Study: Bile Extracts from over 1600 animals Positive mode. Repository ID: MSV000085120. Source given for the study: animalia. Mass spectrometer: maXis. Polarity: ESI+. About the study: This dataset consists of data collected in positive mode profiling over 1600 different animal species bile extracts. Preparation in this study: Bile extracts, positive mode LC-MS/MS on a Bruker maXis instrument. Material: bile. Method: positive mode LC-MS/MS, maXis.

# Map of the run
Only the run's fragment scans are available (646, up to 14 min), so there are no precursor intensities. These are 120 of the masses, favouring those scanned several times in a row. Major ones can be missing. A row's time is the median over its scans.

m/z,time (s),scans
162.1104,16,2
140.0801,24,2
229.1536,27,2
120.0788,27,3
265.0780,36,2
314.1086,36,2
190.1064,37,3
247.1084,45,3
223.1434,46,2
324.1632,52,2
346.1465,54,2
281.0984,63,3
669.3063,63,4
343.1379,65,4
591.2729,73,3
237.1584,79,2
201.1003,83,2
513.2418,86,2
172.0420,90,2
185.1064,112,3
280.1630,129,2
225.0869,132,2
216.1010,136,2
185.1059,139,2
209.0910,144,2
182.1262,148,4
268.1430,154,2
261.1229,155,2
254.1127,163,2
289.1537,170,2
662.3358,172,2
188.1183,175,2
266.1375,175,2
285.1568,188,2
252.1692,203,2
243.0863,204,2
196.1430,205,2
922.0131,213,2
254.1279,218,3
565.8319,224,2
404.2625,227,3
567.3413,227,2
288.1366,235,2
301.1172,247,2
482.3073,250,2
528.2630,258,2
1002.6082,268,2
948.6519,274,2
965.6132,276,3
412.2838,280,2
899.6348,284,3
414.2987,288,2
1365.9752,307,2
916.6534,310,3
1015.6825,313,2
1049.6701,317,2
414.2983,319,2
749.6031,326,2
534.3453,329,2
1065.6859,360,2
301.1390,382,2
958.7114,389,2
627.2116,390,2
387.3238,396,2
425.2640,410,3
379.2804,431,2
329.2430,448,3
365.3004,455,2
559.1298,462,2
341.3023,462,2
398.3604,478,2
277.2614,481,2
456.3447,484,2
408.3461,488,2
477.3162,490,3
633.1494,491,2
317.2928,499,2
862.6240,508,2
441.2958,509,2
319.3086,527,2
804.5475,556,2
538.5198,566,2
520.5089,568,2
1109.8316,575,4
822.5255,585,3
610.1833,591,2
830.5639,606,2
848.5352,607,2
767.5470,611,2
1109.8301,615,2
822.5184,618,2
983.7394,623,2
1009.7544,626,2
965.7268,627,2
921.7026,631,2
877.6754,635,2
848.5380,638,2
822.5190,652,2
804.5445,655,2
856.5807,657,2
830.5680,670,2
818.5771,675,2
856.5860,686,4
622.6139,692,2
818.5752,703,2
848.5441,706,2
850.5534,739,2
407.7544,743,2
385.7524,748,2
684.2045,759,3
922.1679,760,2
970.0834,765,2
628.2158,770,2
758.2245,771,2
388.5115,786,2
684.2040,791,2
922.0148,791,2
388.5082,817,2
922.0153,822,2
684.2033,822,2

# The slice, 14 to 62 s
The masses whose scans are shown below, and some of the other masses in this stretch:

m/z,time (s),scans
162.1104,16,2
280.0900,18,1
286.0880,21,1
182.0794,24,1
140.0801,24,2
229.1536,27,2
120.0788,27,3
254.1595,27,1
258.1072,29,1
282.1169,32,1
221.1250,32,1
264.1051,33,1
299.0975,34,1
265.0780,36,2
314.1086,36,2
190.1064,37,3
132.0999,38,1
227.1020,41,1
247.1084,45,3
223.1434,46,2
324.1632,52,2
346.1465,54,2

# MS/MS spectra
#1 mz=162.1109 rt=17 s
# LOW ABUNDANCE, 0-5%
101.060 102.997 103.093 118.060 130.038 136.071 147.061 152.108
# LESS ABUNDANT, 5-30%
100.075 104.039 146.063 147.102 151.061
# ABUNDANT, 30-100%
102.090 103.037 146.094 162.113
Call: Best ion formula, uncertain: C7H16NO3+. This scan alone may not settle the call. Estimated probability 0.86.
Assigned peaks: 162.113 = precursor; 102.090 = C5H12NO+ (C2H4O2 lost); 100.075 = C5H10NO+ (C2H6O2 lost)

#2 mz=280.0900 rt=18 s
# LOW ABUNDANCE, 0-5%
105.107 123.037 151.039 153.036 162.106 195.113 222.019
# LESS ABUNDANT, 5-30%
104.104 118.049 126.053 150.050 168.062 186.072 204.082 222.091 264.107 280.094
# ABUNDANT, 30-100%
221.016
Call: [M+Na]+ of C8H20NO6P; best candidate, uncertain: Glycero-3-phosphocholine, C[N+](C)(C)CCOP(=O)([O-])OCC(O)CO. Estimated probability 0.58. Class: Glycerophospholipids.
Chance of each structure for C8H20NO6P [M+Na]+: Glycero-3-phosphocholine, C[N+](C)(C)CCOP(=O)([O-])OCC(O)CO 0.58; beta-glycerylphosphocholine, C[N+](C)(C)CCOP(=O)([O-])OC(CO)CO 0.11; other 0.31
Assigned peaks: 221.016 = C5H11NaO6P+ (C3H9N lost); 118.049 = C4H8NO3+

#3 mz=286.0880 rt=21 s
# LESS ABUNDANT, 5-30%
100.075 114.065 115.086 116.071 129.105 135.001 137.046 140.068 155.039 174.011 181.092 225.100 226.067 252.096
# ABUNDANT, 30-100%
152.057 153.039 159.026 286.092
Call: Mass differences fit C2H4O2 to 226.067. Low-mass fragments fit 116.071 C5H10NO2+, 115.086 C5H11N2O+. No confident formula. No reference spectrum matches.

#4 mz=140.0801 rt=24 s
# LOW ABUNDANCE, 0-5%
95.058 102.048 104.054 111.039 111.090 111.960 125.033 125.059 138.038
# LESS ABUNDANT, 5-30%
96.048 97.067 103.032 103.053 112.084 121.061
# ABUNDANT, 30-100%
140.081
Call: Best ion formula, uncertain: C6H10N3O+. Possibly formed in the source.

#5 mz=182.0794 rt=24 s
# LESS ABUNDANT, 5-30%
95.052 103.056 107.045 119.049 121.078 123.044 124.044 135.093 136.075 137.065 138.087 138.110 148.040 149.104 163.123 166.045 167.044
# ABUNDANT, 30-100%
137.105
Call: Best ion formula, uncertain: C9H12NO3+.

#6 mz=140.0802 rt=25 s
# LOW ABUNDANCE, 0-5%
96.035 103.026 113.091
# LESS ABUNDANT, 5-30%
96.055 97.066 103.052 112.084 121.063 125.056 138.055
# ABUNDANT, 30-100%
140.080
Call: Best ion formula, uncertain: C6H10N3O+. Possibly formed in the source.

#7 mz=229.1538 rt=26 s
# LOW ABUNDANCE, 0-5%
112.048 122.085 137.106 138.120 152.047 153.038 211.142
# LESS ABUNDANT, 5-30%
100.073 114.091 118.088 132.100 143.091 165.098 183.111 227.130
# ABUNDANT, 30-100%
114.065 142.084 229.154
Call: Best ion formula, uncertain: C11H21N2O3+. Estimated probability 0.57.
Assigned peaks: 229.154 = precursor; 211.142 = C11H19N2O2+ (H2O lost); 183.111 = C9H15N2O2+ (C2H6O lost); 142.084 = C7H12NO2+ (C4H9NO lost); 137.106 = C8H13N2+ (C3H8O3 lost); 132.100 = C6H14NO2+ (C5H7NO lost); 114.091 = C6H12NO+ (C5H9NO2 lost)

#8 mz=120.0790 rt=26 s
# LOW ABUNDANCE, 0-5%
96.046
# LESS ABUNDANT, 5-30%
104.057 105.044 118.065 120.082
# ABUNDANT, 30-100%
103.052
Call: Composition C8H10N+; not identified further. Estimated probability 0.92.
Assigned peaks: 103.052 = C8H7+ (NH3 lost)

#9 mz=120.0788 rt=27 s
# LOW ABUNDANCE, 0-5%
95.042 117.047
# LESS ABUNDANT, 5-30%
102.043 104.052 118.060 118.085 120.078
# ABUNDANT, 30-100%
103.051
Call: Mass differences fit NH3 to 103.051. No confident formula. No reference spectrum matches.

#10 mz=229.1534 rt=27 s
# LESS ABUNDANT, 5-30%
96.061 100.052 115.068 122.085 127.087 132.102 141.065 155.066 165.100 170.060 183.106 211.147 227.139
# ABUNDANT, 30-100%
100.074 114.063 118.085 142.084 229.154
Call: Best ion formula, uncertain: C11H21N2O3+. This scan alone may not settle the call.

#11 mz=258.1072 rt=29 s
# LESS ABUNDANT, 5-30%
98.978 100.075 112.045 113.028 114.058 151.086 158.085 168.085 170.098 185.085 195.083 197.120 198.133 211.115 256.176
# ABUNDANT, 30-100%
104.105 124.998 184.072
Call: Best ion formula, uncertain: C8H21NO6P+. Estimated probability 0.58.
Assigned peaks: 184.072 = C5H15NO4P+ (C3H6O2 lost); 124.998 = C2H6O4P+ (C6H15NO2 lost); 104.105 = C5H14NO+ (C3H7O5P lost); 100.075 = C5H10NO+

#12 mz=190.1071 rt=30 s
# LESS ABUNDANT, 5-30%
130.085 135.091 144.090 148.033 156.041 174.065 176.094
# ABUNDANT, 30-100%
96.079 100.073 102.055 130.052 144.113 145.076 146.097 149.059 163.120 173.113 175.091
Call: Best ion formula, uncertain: C8H16NO4+. Much of the strong signal is not assigned to this ion.

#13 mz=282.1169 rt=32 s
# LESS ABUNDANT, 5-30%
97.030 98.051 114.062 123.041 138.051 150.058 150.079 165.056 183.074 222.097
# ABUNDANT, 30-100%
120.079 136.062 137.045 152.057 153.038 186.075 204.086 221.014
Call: Tentatively 1-Methyladenosine, Cn1cnc2c(ncn2C2OC(CO)C(O)C2O)c1=N or a related isomer (C11H15N5O4, [M+H]+). This scan alone may not settle the call. Estimated probability 0.52.
Chance of each structure for C11H15N5O4 [M+H]+: 1-Methyladenosine, Cn1cnc2c(ncn2C2OC(CO)C(O)C2O)c1=N 0.24; N6-Methyladenosine, CNc1ncnc2c1ncn2C1OC(CO)C(O)C1O 0.07; other 0.69
Assigned peaks: 222.097 = C9H12N5O2+ (C2H4O2 lost); 204.086 = C9H10N5O+ (C2H6O3 lost); 152.057 = C5H6N5O+ (C6H10O3 lost); 137.045 = C5H5N4O+ (C6H11NO3 lost); 120.079 = C8H10N+ (C3H6N4O4 lost)

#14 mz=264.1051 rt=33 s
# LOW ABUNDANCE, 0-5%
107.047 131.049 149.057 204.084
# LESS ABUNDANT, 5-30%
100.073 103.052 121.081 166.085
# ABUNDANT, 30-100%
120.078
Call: Candidate ion formulas, none certain: C10H18NO7+ 0.10. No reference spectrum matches.

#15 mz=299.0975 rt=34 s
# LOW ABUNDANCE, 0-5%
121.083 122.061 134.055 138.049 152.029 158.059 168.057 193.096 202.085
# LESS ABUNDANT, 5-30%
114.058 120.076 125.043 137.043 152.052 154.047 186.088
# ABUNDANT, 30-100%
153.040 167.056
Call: C11H15N4O6+; most likely C11H14N4O6 as [M+H]+. No structure assigned. Estimated probability 0.71.
Assigned peaks: 167.056 = C6H7N4O2+ (C5H8O4 lost); 153.040 = C5H5N4O2+ (C6H10O4 lost); 137.043 = C4H9O5+ (C7H6N4O lost); 125.043 = C3H9O5+ (C8H6N4O lost); 120.076 = C3H10N3O2+ (C8H5NO4 lost)

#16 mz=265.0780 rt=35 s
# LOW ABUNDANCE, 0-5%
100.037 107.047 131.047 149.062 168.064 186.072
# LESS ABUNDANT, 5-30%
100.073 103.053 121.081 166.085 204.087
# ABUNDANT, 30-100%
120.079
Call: Best ion formula, uncertain: C10H14N2NaO5+. Another ion of the same compound would help confirm this. Estimated probability 0.63.
Assigned peaks: 166.085 = C9H12NO2+ (CH2NNaO3 lost)

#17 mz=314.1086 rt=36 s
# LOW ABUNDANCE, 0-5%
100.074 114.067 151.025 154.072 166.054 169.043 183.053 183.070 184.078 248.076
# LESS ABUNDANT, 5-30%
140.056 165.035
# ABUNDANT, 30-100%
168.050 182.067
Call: C11H16N5O6+; most likely C11H15N5O6 as [M+H]+. No structure assigned. Estimated probability 0.94. Class: Purine nucleosides.
Chance of each structure for C11H15N5O6 [M+H]+: CC1(O)C(O)C(CO)OC1n1c(=O)[nH]c2c(=O)[nH]c(N)nc21 0.11; COC1C(O)C(CO)OC1n1c(=O)[nH]c2c(=O)[nH]c(N)nc21 0.04; COCC1OC(n2c(=O)[nH]c3c(=O)[nH]c(N)nc32)C(O)C1O 0.04; other 0.81
Assigned peaks: 182.067 = C6H8N5O2+ (C5H8O4 lost); 168.050 = C5H6N5O2+ (C6H10O4 lost)

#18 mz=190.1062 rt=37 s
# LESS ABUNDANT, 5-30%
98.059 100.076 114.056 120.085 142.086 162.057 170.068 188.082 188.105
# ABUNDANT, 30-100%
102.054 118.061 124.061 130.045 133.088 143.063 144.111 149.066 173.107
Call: Best ion formula, uncertain: C8H16NO4+. Much of the strong signal is not assigned to this ion.

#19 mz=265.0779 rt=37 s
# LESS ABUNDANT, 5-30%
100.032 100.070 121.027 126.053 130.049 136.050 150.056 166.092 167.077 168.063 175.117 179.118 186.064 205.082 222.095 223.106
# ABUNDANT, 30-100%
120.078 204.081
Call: Best ion formula, uncertain: C10H14N2NaO5+. Another ion of the same compound would help confirm this.

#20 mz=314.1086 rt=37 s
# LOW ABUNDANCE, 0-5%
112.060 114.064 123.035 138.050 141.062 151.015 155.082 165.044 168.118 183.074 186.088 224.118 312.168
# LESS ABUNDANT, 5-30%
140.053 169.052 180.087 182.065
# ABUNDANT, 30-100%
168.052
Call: C11H16N5O6+; most likely C11H15N5O6 as [M+H]+. No structure assigned. Estimated probability 0.92. Class: Purine nucleosides.
Chance of each structure for C11H15N5O6 [M+H]+: CC1(O)C(O)C(CO)OC1n1c(=O)[nH]c2c(=O)[nH]c(N)nc21 0.11; COC1C(O)C(CO)OC1n1c(=O)[nH]c2c(=O)[nH]c(N)nc21 0.04; COCC1OC(n2c(=O)[nH]c3c(=O)[nH]c(N)nc32)C(O)C1O 0.04; other 0.81

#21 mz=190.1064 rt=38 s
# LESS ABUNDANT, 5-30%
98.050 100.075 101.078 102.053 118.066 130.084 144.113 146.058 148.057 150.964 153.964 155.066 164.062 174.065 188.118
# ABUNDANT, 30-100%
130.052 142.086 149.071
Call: Best ion formula, uncertain: C8H16NO4+. This scan alone may not settle the call. Much of the strong signal is not assigned to this ion.

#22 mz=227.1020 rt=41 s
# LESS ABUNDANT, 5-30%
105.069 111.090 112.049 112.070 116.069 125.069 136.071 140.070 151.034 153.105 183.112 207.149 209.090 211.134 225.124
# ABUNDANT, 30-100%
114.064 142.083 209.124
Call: Mass differences fit CO2 to 183.112. Low-mass fragments fit 116.069 C5H10NO2+. No confident formula. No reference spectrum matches.

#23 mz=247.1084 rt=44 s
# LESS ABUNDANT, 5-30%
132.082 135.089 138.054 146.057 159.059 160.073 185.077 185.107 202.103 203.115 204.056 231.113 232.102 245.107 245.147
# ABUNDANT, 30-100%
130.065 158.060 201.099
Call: Best ion formula, uncertain: C13H15N2O3+.

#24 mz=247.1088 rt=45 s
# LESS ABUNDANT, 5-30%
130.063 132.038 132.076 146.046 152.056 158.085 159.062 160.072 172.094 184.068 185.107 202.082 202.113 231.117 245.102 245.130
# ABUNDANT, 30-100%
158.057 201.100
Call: Composition C13H15N2O3+; not identified further. This scan alone may not settle the call. Much of the strong signal is not assigned to this ion.

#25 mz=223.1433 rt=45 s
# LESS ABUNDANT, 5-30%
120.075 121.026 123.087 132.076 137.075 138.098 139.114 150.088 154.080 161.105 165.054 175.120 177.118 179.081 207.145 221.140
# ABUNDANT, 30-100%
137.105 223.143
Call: Best ion formula, uncertain: C12H19N2O2+. Estimated probability 0.52.
Assigned peaks: 179.081 = C9H11N2O2+ (C3H8 lost); 161.105 = C10H13N2+ (C2H6O2 lost); 137.105 = C8H13N2+ (C4H6O2 lost); 121.026 = C7H5O2+ (C5H14N2 lost)

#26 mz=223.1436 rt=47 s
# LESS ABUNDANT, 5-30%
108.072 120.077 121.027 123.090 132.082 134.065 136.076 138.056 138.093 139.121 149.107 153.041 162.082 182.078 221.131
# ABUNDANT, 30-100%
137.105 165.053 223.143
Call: Best ion formula, uncertain: C12H19N2O2+. Much of the strong signal is not assigned to this ion.

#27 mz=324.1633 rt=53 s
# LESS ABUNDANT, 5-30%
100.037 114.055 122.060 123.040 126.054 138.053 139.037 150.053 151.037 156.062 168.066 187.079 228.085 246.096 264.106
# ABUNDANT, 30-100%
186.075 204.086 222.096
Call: Low-mass fragments fit 114.055 C5H8NO2+. No confident formula. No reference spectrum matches.

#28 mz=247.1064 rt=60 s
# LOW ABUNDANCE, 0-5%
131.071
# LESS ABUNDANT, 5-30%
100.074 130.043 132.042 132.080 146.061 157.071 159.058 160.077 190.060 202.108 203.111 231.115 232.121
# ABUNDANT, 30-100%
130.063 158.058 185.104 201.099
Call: C13H15N2O3+; most likely C13H14N2O3 as [M+H]+. No structure assigned. Estimated probability 0.74.
Chance of each structure for C13H14N2O3 [M+H]+: CC1NC(C(=O)O)CC12C(=O)Nc1ccccc12 (in silico) 0.15; CC1NC(C)C2(OC1=O)C(=O)Nc1ccccc12 (in silico) 0.03; other 0.82
Assigned peaks: 201.099 = C12H13N2O+ (CH2O2 lost); 158.058 = C10H8NO+ (C3H7NO2 lost); 146.061 = C9H8NO+ (C4H7NO2 lost); 132.080 = C9H10N+ (C4H5NO3 lost); 130.063 = C9H8N+ (C4H7NO3 lost); 100.074 = C5H10NO+ (C8H5NO2 lost)

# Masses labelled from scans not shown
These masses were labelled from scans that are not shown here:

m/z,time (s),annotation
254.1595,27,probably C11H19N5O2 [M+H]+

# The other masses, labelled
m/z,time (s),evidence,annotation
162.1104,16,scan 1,tentatively C7H16NO3+
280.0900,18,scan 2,"tentatively Glycero-3-phosphocholine, C8H20NO6P [M+Na]+"
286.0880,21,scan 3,unknown
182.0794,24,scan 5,tentatively C9H12NO3+
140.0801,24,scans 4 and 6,tentatively C6H10N3O+
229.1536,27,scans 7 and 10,tentatively C11H21N2O3+
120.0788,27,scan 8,C8H10N+
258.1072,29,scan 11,tentatively C8H21NO6P+
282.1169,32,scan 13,"tentatively 1-Methyladenosine or an isomer, C11H15N5O4 [M+H]+"
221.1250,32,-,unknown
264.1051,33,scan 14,unknown
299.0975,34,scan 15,probably C11H14N4O6 [M+H]+
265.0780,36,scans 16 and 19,tentatively C10H14N2NaO5+
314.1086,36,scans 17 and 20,probably C11H15N5O6 [M+H]+
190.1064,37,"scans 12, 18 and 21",tentatively C8H16NO4+ (the spectrum may be mixed)
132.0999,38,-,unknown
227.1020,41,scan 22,unknown
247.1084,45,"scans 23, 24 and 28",probably C13H14N2O3 [M+H]+
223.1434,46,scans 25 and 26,tentatively C12H19N2O2+
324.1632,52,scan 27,unknown
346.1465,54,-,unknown